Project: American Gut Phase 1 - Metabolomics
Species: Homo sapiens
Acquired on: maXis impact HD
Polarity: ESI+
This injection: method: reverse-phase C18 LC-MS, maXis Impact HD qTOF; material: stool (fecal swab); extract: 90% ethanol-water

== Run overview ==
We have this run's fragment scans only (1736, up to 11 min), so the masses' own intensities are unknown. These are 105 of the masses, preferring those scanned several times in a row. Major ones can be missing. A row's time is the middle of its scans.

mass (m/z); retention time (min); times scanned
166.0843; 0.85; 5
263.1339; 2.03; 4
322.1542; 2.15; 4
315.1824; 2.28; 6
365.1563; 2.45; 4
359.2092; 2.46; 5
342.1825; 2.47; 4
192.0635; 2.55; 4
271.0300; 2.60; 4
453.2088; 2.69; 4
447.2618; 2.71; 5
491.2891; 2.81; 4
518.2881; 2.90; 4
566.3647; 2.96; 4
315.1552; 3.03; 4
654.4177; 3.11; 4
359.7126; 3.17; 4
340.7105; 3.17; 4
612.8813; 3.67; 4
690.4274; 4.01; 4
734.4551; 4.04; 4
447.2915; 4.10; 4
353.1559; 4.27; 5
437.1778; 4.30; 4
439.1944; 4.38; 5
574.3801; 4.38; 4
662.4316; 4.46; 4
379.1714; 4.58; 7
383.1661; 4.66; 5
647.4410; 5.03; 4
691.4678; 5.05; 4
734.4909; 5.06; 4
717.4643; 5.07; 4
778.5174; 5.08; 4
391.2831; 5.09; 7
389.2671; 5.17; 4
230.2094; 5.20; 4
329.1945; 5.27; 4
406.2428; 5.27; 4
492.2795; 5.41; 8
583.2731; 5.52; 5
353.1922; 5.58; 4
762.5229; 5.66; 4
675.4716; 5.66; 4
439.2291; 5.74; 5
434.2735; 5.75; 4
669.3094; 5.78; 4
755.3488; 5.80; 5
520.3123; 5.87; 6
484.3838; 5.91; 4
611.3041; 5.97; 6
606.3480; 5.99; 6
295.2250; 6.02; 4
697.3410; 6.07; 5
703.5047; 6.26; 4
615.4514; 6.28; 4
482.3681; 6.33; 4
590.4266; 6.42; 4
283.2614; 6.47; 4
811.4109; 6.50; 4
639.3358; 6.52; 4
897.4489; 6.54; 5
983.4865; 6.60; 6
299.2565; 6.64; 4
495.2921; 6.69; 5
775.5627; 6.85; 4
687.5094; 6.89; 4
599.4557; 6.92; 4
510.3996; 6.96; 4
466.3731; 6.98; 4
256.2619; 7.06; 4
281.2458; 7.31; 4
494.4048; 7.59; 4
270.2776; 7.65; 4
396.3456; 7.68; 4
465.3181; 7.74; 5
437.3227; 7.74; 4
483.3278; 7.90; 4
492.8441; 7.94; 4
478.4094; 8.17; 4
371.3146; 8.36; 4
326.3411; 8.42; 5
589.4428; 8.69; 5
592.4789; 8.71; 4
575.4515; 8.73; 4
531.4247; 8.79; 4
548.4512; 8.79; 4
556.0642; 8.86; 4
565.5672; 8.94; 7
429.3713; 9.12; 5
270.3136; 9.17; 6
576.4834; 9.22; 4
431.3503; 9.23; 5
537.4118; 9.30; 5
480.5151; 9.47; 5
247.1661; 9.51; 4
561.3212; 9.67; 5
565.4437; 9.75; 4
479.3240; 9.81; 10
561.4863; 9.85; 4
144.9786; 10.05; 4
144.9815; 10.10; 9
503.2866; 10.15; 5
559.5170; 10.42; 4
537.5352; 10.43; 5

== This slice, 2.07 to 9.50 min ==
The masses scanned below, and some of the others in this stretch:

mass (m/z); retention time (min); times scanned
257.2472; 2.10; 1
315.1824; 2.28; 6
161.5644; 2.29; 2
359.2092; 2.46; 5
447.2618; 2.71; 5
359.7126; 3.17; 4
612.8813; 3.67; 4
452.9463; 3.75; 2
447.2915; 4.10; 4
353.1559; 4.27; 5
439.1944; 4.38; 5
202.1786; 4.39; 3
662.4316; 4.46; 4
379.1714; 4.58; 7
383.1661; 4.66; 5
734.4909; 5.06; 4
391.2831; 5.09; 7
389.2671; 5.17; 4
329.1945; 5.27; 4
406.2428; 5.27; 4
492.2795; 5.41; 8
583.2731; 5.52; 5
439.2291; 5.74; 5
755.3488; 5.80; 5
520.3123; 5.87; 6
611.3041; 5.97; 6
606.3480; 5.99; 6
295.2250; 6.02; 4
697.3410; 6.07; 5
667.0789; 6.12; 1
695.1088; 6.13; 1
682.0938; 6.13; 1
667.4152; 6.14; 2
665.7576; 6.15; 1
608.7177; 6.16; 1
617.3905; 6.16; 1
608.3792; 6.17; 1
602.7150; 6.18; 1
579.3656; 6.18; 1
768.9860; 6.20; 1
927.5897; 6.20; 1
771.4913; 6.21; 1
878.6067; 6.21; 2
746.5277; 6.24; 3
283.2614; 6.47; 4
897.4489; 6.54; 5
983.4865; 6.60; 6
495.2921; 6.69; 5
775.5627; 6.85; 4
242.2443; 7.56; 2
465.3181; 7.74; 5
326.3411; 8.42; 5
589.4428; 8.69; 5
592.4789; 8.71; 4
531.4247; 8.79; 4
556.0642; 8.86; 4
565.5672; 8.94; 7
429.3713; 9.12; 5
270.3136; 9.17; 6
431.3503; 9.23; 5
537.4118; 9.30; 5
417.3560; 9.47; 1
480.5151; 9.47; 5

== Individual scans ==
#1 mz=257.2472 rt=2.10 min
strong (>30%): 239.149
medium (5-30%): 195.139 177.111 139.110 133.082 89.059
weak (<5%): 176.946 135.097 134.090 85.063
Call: Best ion formula, uncertain: C16H33O2+. Some main peaks are unassigned, so the spectrum may be mixed.

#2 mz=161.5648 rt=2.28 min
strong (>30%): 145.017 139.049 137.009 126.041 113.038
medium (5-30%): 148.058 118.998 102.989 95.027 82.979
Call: No confident match or formula.

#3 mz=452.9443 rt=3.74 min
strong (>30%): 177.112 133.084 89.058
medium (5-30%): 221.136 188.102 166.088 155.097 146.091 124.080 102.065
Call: By mass alone: 102.065 C3H8N3O+.

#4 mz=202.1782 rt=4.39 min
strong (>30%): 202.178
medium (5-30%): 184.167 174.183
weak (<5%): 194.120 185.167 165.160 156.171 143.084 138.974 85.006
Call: Precursor loses H2O to 184.167, CO to 174.183.

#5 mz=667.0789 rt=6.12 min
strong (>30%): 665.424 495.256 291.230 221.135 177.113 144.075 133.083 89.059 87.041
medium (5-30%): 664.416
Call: By mass alone: 89.059 C4H9O2+. Often a marker: 89.059 (polyethylene glycol unit); isomers are possible.

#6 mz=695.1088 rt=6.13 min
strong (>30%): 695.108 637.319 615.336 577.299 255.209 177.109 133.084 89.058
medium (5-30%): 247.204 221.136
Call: No annotation.

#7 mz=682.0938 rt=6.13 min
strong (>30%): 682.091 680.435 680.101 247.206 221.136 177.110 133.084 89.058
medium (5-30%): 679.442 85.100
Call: By mass alone: 85.100 C6H13+.

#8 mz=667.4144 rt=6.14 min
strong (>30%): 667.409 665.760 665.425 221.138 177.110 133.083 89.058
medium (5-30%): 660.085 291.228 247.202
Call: No confident match or formula.

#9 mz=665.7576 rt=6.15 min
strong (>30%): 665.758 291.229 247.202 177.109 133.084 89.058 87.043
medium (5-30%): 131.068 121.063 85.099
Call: Unassigned.

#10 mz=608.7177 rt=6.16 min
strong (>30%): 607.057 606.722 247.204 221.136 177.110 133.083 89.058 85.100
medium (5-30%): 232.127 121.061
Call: No confident match or formula.

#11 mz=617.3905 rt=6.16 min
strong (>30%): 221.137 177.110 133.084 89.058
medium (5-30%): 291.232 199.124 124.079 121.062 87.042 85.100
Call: No annotation.

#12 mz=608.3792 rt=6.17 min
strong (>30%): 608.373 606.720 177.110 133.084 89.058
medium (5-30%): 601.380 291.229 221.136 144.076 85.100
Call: By mass alone: 144.076 C5H10N3O2+, 85.100 C6H13+.

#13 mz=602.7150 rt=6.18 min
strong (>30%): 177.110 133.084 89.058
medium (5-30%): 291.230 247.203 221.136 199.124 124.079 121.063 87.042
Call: No annotation.

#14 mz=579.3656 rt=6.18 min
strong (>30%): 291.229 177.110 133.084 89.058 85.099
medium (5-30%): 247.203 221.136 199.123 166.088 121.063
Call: No confident match or formula.

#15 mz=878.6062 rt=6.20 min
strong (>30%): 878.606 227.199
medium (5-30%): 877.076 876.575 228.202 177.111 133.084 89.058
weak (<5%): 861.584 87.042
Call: Best ion formula, uncertain: C42H88NO17+. This ion alone may not settle the call.

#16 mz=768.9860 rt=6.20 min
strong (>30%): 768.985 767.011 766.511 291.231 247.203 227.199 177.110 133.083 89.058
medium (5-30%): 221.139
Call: No confident match or formula.

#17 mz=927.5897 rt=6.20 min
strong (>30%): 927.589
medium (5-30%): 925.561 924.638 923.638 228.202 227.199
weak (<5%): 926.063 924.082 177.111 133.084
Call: Best ion formula, uncertain: C44H88NaO18+. This scan alone may not settle the call.

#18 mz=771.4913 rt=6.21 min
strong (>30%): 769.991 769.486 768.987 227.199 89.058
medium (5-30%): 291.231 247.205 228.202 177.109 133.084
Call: Best ion formula, uncertain: C39H72NaO13+. This scan alone may not settle the call.

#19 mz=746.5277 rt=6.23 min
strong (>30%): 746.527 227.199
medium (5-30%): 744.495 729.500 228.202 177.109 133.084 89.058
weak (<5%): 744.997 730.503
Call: C36H76NO14+; most likely C36H72O14 as [M+NH4]+. No structure assigned. This scan alone may not settle the call.
Candidates for C36H72O14 [M+NH4]+, with the chance of each:
CCCCCCCCCCCC(=O)OCCOCCOCCOCCOCCOCCOCCOCCOCCOCCOCCOCCO, p=31%
other, p=69%
Annotated peaks:
m/z 746.527 C36H76NO14+ (precursor)
m/z 729.500 C36H73O14+ (NH3 lost)
m/z 227.199 C14H27O2+

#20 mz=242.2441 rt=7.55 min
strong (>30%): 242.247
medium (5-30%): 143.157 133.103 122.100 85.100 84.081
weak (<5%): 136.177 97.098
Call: Not annotated.

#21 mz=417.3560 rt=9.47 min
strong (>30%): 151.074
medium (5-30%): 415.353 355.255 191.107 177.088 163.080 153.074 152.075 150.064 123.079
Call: Tentative formulas, best first: C24H49O5+, score 0.25.

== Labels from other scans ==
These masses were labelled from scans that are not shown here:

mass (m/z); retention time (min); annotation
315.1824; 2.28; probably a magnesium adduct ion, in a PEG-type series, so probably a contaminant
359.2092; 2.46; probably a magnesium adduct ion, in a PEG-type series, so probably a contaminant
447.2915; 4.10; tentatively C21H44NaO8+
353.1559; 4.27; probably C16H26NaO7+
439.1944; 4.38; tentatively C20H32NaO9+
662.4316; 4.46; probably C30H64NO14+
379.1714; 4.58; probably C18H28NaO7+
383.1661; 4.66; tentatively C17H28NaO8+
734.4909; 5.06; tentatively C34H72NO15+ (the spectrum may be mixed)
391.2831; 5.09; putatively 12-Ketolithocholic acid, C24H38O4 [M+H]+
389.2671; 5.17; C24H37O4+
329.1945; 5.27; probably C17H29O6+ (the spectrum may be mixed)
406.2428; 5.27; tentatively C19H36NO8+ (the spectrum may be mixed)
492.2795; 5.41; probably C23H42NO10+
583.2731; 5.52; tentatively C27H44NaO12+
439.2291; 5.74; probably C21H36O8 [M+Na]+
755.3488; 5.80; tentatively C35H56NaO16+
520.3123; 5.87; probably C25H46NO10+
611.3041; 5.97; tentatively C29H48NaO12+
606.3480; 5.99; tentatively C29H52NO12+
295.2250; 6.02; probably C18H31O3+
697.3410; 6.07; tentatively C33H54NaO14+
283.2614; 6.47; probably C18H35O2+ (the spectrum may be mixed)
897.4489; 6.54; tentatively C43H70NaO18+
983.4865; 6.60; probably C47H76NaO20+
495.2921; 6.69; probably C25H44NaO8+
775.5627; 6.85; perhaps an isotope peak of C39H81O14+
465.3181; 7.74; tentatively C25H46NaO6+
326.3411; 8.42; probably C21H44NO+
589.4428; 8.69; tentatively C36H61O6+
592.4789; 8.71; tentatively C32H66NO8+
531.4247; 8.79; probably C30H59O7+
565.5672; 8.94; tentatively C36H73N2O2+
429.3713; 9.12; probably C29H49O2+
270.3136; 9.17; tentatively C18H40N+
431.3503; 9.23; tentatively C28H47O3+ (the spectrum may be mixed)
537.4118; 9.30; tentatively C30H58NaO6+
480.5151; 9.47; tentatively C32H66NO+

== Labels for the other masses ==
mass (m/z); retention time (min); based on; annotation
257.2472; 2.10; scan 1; tentatively C16H33O2+ (the spectrum may be mixed)
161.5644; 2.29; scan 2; not assigned
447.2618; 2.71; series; likely a PEG-type polymer or detergent, one of a series 44.026 Da apart in neutral mass
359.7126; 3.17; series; likely a PEG-type polymer or detergent, one of a series 44.026 Da apart in neutral mass
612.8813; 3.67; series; likely a PEG-type polymer or detergent, one of a series 44.026 Da apart in neutral mass
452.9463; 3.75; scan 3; not assigned
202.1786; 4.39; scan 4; not assigned
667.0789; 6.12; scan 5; not assigned
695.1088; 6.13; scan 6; not assigned
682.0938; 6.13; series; likely a PEG-type polymer or detergent, one of a series 44.026 Da apart in neutral mass
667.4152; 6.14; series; likely a PEG-type polymer or detergent, one of a series 44.026 Da apart in neutral mass
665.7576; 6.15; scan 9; not assigned
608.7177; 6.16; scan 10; not assigned
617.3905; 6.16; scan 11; not assigned
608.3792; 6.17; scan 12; not assigned
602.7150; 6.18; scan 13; not assigned
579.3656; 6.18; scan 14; not assigned
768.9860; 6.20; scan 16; not assigned
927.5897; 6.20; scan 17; tentatively C44H88NaO18+
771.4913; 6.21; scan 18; tentatively C39H72NaO13+
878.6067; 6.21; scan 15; tentatively C42H88NO17+
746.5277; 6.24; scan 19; probably C36H72O14 [M+NH4]+
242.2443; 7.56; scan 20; not assigned
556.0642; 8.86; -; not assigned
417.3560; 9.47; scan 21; not assigned